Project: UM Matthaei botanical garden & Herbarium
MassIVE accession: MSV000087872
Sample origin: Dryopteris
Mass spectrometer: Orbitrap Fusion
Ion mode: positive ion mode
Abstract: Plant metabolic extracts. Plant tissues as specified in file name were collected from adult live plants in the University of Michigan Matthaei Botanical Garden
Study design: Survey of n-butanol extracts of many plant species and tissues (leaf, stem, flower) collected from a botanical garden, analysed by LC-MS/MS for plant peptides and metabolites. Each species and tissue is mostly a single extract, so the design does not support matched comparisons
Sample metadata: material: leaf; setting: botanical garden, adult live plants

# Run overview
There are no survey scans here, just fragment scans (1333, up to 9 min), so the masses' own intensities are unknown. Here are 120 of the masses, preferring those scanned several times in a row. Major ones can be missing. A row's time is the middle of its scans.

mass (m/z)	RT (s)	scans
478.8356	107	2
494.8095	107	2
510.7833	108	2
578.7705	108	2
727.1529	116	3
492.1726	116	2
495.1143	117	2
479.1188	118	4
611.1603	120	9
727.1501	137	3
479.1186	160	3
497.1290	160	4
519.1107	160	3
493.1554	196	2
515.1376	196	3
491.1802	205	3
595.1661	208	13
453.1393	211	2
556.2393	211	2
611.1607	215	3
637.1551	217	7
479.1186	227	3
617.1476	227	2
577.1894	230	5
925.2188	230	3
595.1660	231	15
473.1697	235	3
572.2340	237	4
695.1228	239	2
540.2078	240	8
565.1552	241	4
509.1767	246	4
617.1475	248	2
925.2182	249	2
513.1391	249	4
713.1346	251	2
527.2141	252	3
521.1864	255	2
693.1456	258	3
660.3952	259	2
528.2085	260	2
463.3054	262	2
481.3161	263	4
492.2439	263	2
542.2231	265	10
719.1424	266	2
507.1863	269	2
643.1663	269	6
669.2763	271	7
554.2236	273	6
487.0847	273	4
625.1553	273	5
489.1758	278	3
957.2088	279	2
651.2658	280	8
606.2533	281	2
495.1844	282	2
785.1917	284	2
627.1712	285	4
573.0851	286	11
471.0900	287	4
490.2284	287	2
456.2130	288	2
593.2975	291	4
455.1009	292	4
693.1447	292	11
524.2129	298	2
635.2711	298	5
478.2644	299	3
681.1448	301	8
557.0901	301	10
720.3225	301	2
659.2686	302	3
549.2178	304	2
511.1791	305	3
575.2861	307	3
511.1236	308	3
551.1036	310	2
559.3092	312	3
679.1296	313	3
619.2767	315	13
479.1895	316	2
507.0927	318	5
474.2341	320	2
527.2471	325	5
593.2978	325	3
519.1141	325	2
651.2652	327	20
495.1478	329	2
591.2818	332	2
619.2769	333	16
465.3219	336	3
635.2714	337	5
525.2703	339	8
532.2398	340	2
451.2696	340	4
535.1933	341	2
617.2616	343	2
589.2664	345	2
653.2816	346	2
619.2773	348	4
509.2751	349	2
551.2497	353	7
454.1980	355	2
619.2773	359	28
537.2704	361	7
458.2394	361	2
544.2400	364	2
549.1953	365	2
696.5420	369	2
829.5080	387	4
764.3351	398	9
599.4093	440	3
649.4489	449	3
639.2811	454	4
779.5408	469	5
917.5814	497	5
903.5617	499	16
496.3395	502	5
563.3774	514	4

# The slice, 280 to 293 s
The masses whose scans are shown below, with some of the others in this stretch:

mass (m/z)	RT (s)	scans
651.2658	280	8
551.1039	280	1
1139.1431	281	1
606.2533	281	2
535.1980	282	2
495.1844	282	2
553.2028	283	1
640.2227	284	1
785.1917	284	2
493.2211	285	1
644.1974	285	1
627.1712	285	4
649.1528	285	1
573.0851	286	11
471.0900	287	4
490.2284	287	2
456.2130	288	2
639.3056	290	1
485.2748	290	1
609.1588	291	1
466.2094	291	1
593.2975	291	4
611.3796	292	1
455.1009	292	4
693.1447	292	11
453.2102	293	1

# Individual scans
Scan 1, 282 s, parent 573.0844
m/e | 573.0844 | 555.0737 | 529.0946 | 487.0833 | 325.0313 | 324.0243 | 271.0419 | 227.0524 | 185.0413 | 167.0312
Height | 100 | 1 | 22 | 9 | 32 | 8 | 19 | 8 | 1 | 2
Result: Formula C24H22O15, ion [M+Na]+. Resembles Quercetin 3-O-malonylglucoside (O=C(O)CC(=O)OCC1OC(Oc2c(-c3ccc(O)c(O)c3)oc3cc(O)cc(O)c3c2=O)C(O)C(O)C1O) but not peak for peak; possibly an isomer. Compound class: Phenylpropanoids and polyketides > Flavonoids.
Annotated peaks:
- 167.0312 C6H8NaO4+
- 185.0413 C6H10NaO5+
- 227.0524 C8H12NaO6+
- 271.0419 C9H12NaO8+
- 324.0243 C15H9NaO7+•
- 325.0313 C15H10NaO7+
- 487.0833 C21H20NaO12+ (C3H2O3 lost)
- 529.0946 C23H22NaO13+ (CO2 lost)
- 555.0737 C24H20NaO14+ (H2O lost)
- 573.0844 precursor

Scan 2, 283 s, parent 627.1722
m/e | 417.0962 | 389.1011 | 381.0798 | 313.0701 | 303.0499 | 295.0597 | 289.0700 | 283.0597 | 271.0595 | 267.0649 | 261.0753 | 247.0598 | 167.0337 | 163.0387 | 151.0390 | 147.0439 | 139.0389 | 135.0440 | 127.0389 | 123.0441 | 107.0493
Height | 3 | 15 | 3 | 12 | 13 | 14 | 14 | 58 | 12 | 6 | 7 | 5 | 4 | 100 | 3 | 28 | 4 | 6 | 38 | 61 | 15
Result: Ion C31H31O14+, likely [M+H]+ of C31H30O14; structure open. Estimated probability 0.87.
Annotated peaks:
- 107.0493 C7H7O+
- 123.0441 C7H7O2+
- 127.0389 C6H7O3+
- 135.0440 C8H7O2+
- 139.0389 C7H7O3+
- 147.0439 C9H7O2+
- 163.0387 C9H7O3+
- 247.0598 C13H11O5+
- 261.0753 C14H13O5+
- 267.0649 C16H11O4+
- 271.0595 C15H11O5+
- 283.0597 C16H11O5+
- 289.0700 C15H13O6+
- 295.0597 C17H11O5+
- 303.0499 C15H11O7+
- 313.0701 C17H13O6+
- 389.1011 C23H17O6+

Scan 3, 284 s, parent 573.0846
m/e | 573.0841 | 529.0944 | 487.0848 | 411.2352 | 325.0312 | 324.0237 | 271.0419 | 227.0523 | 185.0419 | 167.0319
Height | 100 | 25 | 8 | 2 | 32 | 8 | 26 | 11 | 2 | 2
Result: [M+Na]+ of C24H22O15. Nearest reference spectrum Quercetin 3-O-malonylglucoside, O=C(O)CC(=O)OCC1OC(Oc2c(-c3ccc(O)c(O)c3)oc3cc(O)cc(O)c3c2=O)C(O)C(O)C1O; the fit is partial, so an isomer is as likely. Class: Phenylpropanoids and polyketides > Flavonoids.
Annotated peaks:
- 167.0319 C6H8NaO4+
- 185.0419 C6H10NaO5+
- 227.0523 C8H12NaO6+
- 271.0419 C9H12NaO8+
- 324.0237 C15H9NaO7+•
- 325.0312 C15H10NaO7+
- 487.0848 C21H20NaO12+ (C3H2O3 lost)
- 529.0944 C23H22NaO13+ (CO2 lost)
- 573.0841 precursor

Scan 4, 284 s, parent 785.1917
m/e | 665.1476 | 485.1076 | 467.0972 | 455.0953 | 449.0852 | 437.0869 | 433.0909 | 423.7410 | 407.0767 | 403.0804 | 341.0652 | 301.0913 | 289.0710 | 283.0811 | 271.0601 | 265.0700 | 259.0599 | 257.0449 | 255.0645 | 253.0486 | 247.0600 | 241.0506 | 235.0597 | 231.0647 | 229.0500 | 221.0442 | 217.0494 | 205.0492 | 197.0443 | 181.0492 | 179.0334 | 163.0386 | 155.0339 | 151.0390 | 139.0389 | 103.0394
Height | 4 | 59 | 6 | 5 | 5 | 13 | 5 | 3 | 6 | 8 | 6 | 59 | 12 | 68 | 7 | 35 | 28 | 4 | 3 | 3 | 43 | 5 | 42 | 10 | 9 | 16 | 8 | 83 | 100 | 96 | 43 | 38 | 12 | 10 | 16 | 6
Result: Low-mass fragments fit 155.0339 C7H7O4+, 139.0389 C7H7O3+, 103.0394 C4H7O3+.

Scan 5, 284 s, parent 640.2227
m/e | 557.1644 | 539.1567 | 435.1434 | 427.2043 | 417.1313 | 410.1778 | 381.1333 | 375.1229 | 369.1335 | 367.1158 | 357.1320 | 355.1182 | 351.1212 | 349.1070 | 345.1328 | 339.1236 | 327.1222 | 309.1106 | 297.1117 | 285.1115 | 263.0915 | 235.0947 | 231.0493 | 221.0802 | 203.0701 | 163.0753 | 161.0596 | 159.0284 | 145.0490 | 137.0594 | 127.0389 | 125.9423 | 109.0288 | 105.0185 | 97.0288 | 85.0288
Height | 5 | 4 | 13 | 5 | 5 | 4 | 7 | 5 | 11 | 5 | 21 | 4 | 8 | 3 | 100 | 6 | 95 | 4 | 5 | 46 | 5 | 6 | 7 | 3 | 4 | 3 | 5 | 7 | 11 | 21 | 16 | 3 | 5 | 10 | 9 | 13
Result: Ion C29H38NO15+, likely [M+NH4]+ of C29H34O15; structure open. Estimated probability 0.96.
Annotated peaks:
- 85.0288 C4H5O2+
- 97.0288 C5H5O2+
- 105.0185 C3H5O4+
- 109.0288 C6H5O2+
- 127.0389 C6H7O3+
- 137.0594 C8H9O2+
- 145.0490 C6H9O4+
- 159.0284 C6H7O5+
- 161.0596 C10H9O2+
- 231.0493 C9H11O7+
- 263.0915 C14H15O5+
- 285.1115 C17H17O4+
- 297.1117 C18H17O4+
- 327.1222 C19H19O5+
- 339.1236 C20H19O5+
- 345.1328 C19H21O6+
- 355.1182 C20H19O6+
- 369.1335 C21H21O6+
- 381.1333 C22H21O6+
- 557.1644 C28H29O12+

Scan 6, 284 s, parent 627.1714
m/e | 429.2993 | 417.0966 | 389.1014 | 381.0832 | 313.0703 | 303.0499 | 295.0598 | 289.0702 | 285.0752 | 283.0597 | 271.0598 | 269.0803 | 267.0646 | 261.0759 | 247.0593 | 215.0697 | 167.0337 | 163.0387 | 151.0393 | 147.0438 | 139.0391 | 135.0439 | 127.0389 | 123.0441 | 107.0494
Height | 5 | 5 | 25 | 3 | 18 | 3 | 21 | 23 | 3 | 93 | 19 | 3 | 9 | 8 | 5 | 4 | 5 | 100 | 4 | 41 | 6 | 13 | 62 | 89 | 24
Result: Ion C31H31O14+, likely [M+H]+ of C31H30O14; structure open. Estimated probability 0.87.
Annotated peaks:
- 107.0494 C7H7O+
- 123.0441 C7H7O2+
- 127.0389 C6H7O3+
- 135.0439 C8H7O2+
- 139.0391 C7H7O3+
- 147.0438 C9H7O2+
- 151.0393 C8H7O3+
- 163.0387 C9H7O3+
- 167.0337 C8H7O4+
- 247.0593 C13H11O5+
- 261.0759 C14H13O5+
- 267.0646 C16H11O4+
- 271.0598 C15H11O5+
- 283.0597 C16H11O5+
- 289.0702 C15H13O6+
- 295.0598 C17H11O5+
- 313.0703 C17H13O6+
- 389.1014 C23H17O6+
- 417.0966 C24H17O7+

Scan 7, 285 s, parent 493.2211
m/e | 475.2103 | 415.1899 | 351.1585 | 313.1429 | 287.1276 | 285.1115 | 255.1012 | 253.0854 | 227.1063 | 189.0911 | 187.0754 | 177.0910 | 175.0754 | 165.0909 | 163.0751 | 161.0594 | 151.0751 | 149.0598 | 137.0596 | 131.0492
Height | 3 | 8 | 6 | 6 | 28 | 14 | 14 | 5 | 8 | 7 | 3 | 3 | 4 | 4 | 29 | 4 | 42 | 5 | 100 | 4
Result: Tentative composition C29H33O7+. Estimated probability 0.81.
Annotated peaks:
- 131.0492 C9H7O+
- 137.0596 C8H9O2+
- 149.0598 C9H9O2+
- 151.0751 C9H11O2+
- 163.0751 C10H11O2+
- 189.0911 C12H13O2+
- 227.1063 C15H15O2+
- 253.0854 C16H13O3+
- 255.1012 C16H15O3+
- 285.1115 C17H17O4+
- 287.1276 C17H19O4+
- 313.1429 C19H21O4+
- 351.1585 C22H23O4+
- 415.1899 C27H27O4+ (C2H6O3 lost)

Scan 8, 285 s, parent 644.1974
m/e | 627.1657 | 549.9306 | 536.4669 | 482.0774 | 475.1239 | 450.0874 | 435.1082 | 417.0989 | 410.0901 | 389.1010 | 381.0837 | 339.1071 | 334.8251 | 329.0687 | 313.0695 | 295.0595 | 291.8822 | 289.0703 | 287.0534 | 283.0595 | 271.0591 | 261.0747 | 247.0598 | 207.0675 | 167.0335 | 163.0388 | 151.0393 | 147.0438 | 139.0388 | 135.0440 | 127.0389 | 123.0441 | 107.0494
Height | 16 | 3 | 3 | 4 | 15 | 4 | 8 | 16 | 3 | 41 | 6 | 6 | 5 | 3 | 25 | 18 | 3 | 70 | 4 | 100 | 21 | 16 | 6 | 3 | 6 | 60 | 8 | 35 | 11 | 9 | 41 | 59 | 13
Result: Comes out with scan 2, and together they fit one molecule, C31H30O14, as [M+H]+ there and [M+NH4]+ here. The ion is then C31H34NO14+.
Annotated peaks:
- 107.0494 C7H7O+
- 123.0441 C7H7O2+
- 127.0389 C6H7O3+
- 135.0440 C8H7O2+
- 139.0388 C7H7O3+
- 147.0438 C9H7O2+
- 151.0393 C8H7O3+
- 163.0388 C9H7O3+
- 167.0335 C8H7O4+
- 247.0598 C13H11O5+
- 271.0591 C15H11O5+
- 283.0595 C16H11O5+
- 289.0703 C15H13O6+
- 295.0595 C17H11O5+
- 339.1071 C16H19O8+
- 389.1010 C23H17O6+
- 435.1082 C24H19O8+
- 450.0874 C16H20NO14+
- 475.1239 C23H23O11+

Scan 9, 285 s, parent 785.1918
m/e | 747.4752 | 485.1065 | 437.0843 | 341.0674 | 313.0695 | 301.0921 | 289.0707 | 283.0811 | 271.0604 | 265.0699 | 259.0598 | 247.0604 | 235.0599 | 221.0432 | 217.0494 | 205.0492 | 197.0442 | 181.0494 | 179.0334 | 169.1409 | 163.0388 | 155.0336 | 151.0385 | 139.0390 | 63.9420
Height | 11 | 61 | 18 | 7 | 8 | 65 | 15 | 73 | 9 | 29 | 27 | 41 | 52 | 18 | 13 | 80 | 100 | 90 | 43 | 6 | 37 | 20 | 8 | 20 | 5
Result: Low-mass fragments fit 155.0336 C7H7O4+, 151.0385 C8H7O3+, 139.0390 C7H7O3+.

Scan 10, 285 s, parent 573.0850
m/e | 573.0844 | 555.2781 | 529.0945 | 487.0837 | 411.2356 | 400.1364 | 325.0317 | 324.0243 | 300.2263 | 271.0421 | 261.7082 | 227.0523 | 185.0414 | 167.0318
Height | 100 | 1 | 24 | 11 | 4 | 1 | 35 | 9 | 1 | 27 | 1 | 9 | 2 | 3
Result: Level 3: C24H22O15 | [M+Na]+ | Quercetin 3-O-malonylglucoside or isomer | c1(O)cc(O)c2c(=O)c(OC3OC(COC(=O)CC(=O)O)C(O)C(O)C3O)c(-c3ccc(O)c(O)c3)oc2c1. Belongs to Flavonoids.
Annotated peaks:
- 167.0318 C6H8NaO4+
- 185.0414 C6H10NaO5+
- 227.0523 C8H12NaO6+
- 271.0421 C9H12NaO8+
- 324.0243 C15H9NaO7+•
- 325.0317 C15H10NaO7+
- 487.0837 C21H20NaO12+ (C3H2O3 lost)
- 529.0945 C23H22NaO13+ (CO2 lost)
- 573.0844 precursor

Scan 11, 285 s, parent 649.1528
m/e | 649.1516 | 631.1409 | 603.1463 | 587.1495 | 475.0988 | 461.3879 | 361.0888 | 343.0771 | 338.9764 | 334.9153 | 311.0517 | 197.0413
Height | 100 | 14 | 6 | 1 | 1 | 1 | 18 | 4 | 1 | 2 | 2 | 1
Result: Appears at about the same time as scan 2, and together they fit one molecule, C31H30O14, as [M+H]+ there and [M+Na]+ here. So this ion is probably C31H30NaO14+.
Annotated peaks:
- 197.0413 C7H10NaO5+
- 311.0517 C15H12NaO6+
- 361.0888 C16H18NaO8+
- 475.0988 C24H20NaO9+
- 603.1463 C30H28NaO12+ (CH2O2 lost)
- 631.1409 C31H28NaO13+ (H2O lost)
- 649.1516 precursor

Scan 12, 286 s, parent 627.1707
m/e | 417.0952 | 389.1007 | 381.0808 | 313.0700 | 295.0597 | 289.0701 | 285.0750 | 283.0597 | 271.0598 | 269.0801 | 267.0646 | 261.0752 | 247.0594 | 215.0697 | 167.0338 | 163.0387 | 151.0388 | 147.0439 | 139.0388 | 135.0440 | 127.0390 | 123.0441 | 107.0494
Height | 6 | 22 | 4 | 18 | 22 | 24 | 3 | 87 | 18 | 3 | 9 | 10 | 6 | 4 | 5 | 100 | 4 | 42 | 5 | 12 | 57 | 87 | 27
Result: Ion formula C31H31O14+; adduct and structure open. Estimated probability 0.98.
Annotated peaks:
- 107.0494 C7H7O+
- 123.0441 C7H7O2+
- 127.0390 C6H7O3+
- 135.0440 C8H7O2+
- 139.0388 C7H7O3+
- 147.0439 C9H7O2+
- 151.0388 C8H7O3+
- 163.0387 C9H7O3+
- 167.0338 C8H7O4+
- 247.0594 C13H11O5+
- 261.0752 C14H13O5+
- 267.0646 C16H11O4+
- 271.0598 C15H11O5+
- 283.0597 C16H11O5+
- 289.0701 C15H13O6+
- 295.0597 C17H11O5+
- 313.0700 C17H13O6+

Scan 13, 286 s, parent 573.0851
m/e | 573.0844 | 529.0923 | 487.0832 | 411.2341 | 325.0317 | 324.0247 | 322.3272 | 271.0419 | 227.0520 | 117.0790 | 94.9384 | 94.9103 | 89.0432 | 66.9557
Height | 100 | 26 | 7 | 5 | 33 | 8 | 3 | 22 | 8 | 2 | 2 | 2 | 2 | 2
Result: Tentatively Quercetin 3-O-malonylglucoside, O=C(O)CC(=O)OCC1OC(Oc2c(-c3ccc(O)c(O)c3)oc3cc(O)cc(O)c3c2=O)C(O)C(O)C1O or a related isomer (C24H22O15, [M+Na]+). Estimated probability 0.55. Likely class: Flavonoids.
Annotated peaks:
- 227.0520 C8H12NaO6+
- 271.0419 C9H12NaO8+
- 324.0247 C15H9NaO7+•
- 325.0317 C15H10NaO7+
- 487.0832 C21H20NaO12+ (C3H2O3 lost)
- 573.0844 precursor

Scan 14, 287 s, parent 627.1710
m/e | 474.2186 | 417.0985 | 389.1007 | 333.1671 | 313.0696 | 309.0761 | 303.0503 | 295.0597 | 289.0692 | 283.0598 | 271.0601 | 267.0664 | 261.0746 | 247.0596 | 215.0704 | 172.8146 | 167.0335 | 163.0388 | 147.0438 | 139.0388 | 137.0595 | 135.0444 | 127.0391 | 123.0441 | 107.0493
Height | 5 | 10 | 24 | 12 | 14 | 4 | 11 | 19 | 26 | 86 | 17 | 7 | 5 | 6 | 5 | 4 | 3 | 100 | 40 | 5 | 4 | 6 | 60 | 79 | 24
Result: Ion C31H31O14+, likely [M+H]+ of C31H30O14; structure open. Estimated probability 0.87.
Annotated peaks:
- 107.0493 C7H7O+
- 123.0441 C7H7O2+
- 127.0391 C6H7O3+
- 135.0444 C8H7O2+
- 137.0595 C8H9O2+
- 139.0388 C7H7O3+
- 147.0438 C9H7O2+
- 163.0388 C9H7O3+
- 215.0704 C13H11O3+
- 247.0596 C13H11O5+
- 271.0601 C15H11O5+
- 283.0598 C16H11O5+
- 295.0597 C17H11O5+
- 303.0503 C15H11O7+
- 309.0761 C18H13O5+

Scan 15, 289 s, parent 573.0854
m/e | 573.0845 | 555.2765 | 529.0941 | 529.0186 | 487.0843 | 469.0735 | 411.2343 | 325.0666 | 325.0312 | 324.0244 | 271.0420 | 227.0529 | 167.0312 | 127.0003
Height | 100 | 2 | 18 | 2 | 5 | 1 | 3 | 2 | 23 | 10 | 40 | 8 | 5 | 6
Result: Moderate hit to Quercetin 3-O-malonylglucoside, O=C(O)CC(=O)OCC1OC(Oc2c(-c3ccc(O)c(O)c3)oc3cc(O)cc(O)c3c2=O)C(O)C(O)C1O; C24H22O15 as [M+Na]+. The formula is firmer than the structure. Belongs to Phenylpropanoids and polyketides > Flavonoids.
Annotated peaks:
- 127.0003 C3H4NaO4+
- 167.0312 C6H8NaO4+
- 227.0529 C8H12NaO6+
- 271.0420 C9H12NaO8+
- 324.0244 C15H9NaO7+•
- 325.0312 C15H10NaO7+
- 487.0843 C21H20NaO12+ (C3H2O3 lost)
- 529.0941 C23H22NaO13+ (CO2 lost)
- 573.0845 precursor

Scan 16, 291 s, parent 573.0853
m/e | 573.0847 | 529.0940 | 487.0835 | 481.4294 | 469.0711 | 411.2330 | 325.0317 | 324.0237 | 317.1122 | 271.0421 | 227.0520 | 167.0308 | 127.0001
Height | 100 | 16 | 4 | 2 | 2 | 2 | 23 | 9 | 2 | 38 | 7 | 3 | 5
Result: C24H22O15, [M+Na]+: Quercetin 3-O-malonylglucoside or an isomer (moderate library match). O=C(O)CC(=O)OCC1OC(Oc2c(-c3ccc(O)c(O)c3)oc3cc(O)cc(O)c3c2=O)C(O)C(O)C1O. (Phenylpropanoids and polyketides / Flavonoids).
Annotated peaks:
- 127.0001 C3H4NaO4+
- 167.0308 C6H8NaO4+
- 227.0520 C8H12NaO6+
- 271.0421 C9H12NaO8+
- 324.0237 C15H9NaO7+•
- 325.0317 C15H10NaO7+
- 487.0835 C21H20NaO12+ (C3H2O3 lost)
- 529.0940 C23H22NaO13+ (CO2 lost)
- 573.0847 precursor

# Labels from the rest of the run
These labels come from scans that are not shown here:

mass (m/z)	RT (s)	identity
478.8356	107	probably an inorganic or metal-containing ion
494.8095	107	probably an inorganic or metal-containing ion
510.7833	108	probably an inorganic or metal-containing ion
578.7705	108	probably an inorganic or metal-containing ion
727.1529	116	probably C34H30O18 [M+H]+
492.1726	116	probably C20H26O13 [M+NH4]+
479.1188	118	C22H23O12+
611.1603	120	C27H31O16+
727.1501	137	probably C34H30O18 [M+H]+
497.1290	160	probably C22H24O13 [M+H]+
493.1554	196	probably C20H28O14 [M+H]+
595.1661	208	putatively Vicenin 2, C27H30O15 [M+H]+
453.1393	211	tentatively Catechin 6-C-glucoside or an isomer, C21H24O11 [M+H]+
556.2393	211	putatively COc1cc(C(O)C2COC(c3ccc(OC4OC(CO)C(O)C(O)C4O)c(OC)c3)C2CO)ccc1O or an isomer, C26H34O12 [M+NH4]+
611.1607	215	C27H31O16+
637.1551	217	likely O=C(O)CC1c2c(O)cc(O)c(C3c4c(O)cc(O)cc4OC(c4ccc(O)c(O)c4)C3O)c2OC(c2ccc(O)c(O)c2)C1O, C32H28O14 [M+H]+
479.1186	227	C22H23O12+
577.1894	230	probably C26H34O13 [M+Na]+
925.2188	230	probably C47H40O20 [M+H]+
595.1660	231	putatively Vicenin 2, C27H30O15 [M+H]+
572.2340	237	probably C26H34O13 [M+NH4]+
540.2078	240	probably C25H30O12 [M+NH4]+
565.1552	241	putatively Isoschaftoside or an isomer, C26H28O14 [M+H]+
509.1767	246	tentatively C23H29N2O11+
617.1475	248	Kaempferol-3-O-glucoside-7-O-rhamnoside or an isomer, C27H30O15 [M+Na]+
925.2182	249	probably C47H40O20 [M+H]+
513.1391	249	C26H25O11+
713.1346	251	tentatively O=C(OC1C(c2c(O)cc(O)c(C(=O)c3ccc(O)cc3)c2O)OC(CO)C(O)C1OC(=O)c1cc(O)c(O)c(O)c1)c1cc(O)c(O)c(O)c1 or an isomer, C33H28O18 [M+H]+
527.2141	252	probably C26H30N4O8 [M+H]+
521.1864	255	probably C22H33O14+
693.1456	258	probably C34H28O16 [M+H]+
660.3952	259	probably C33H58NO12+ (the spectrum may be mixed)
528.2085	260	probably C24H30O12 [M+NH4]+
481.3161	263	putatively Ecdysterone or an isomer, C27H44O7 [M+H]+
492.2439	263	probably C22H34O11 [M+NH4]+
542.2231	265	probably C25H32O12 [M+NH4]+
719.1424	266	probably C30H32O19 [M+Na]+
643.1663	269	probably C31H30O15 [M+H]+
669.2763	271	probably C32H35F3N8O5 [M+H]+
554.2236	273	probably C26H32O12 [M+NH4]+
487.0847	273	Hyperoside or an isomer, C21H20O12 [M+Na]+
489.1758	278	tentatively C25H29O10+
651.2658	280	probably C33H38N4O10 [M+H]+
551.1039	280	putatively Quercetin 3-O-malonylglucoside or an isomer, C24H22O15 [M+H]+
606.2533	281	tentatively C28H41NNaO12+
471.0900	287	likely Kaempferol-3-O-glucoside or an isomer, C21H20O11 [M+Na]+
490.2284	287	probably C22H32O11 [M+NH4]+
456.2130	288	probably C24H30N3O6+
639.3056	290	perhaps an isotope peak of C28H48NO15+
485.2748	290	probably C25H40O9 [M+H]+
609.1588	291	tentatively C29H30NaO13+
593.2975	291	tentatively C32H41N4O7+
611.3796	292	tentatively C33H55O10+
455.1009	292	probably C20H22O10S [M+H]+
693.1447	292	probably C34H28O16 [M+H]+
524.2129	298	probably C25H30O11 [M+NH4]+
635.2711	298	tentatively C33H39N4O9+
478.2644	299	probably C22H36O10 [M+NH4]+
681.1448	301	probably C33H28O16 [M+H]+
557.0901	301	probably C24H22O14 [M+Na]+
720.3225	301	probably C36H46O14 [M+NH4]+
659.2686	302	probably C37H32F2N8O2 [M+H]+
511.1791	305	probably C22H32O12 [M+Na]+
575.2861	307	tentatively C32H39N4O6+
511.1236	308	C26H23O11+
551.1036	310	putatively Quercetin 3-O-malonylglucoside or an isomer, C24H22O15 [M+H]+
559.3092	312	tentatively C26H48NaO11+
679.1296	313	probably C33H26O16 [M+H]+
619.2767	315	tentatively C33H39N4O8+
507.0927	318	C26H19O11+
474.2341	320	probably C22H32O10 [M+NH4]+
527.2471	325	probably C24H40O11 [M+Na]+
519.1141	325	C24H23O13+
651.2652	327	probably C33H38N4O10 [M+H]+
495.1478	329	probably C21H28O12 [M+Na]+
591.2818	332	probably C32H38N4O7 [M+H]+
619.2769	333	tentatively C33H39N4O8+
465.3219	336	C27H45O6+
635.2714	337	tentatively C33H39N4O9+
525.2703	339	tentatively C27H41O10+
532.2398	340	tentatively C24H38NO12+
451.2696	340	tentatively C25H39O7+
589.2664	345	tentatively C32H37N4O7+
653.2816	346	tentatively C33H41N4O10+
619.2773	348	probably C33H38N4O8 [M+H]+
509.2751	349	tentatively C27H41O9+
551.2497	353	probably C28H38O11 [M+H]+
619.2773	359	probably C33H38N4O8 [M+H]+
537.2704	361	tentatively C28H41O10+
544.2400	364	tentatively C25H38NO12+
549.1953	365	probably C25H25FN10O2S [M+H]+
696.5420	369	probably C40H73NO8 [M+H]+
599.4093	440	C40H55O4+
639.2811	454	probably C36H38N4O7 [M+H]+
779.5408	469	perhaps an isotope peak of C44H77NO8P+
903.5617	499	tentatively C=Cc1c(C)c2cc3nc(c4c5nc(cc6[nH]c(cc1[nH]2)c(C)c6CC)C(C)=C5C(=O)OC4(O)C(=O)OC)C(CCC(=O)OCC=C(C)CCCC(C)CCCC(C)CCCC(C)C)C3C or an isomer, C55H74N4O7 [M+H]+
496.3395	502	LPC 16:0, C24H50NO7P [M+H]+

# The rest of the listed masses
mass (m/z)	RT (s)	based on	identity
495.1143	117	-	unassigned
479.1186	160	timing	probably [M+H-H2O]+ of the molecule that gives 497.1290 (C22H24O13)
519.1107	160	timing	probably [M+Na]+ of the molecule that gives 497.1290 (C22H24O13)
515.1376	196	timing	probably [M+Na]+ of the molecule that gives 493.1554 (C20H28O14)
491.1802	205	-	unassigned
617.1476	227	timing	probably [M+Na]+ of the molecule that gives 595.1660 (putatively Vicenin 2)
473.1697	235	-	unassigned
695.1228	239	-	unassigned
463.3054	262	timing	probably [M+H-H2O]+ of the molecule that gives 481.3161 (putatively Ecdysterone or an isomer)
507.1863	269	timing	probably [M+H-H2O]+ of the molecule that gives 542.2231 (C25H32O12)
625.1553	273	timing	probably [M+H-H2O]+ of the molecule that gives 643.1663 (C31H30O15)
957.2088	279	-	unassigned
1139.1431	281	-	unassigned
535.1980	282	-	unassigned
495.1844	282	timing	probably [M+Na]+ of the molecule that gives 490.2284 (C22H32O11)
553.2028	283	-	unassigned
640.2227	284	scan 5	probably C29H34O15 [M+NH4]+
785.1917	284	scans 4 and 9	unassigned
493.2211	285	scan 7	tentatively C29H33O7+
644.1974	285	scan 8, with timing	probably [M+NH4]+ of the molecule that gives 627.1712 (C31H30O14)
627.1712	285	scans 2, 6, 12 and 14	probably C31H30O14 [M+H]+
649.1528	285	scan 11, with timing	probably [M+Na]+ of the molecule that gives 627.1712 (C31H30O14)
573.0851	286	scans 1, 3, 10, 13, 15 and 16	tentatively Quercetin 3-O-malonylglucoside or an isomer, C24H22O15 [M+Na]+
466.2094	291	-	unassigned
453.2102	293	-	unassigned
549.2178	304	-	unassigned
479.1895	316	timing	probably [M+Na]+ of the molecule that gives 474.2341 (C22H32O10)
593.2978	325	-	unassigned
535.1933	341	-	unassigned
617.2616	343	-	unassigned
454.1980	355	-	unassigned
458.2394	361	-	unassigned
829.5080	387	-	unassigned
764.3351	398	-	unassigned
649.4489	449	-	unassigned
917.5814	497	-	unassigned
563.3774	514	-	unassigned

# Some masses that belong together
- At 160 s, 3 masses probably come from one molecule, C22H24O13: 497.1290 [M+H]+, 519.1107 [M+Na]+ and 479.1186 [M+H-H2O]+.
- At 196 s, 2 masses probably come from one molecule, C20H28O14: 493.1554 [M+H]+ and 515.1376 [M+Na]+.
- At 231 s, 2 masses probably come from one molecule, putatively Vicenin 2 (C27H30O15): 595.1660 [M+H]+ and 617.1476 [M+Na]+.
- At 263 s, 2 masses probably come from one molecule, putatively Ecdysterone or an isomer (C27H44O7): 481.3161 [M+H]+ and 463.3054 [M+H-H2O]+.
- At 265 s, 2 masses probably come from one molecule, C25H32O12: 542.2231 [M+NH4]+ and 507.1863 [M+H-H2O]+.
- At 269 s, 2 masses probably come from one molecule, C31H30O15: 643.1663 [M+H]+ and 625.1553 [M+H-H2O]+.
- At 285 s, 3 masses probably come from one molecule, C31H30O14: 627.1712 [M+H]+, 649.1528 [M+Na]+ and 644.1974 [M+NH4]+.
- At 287 s, 2 masses probably come from one molecule, C22H32O11: 490.2284 [M+NH4]+ and 495.1844 [M+Na]+.
- At 320 s, 2 masses probably come from one molecule, C22H32O10: 474.2341 [M+NH4]+ and 479.1895 [M+Na]+.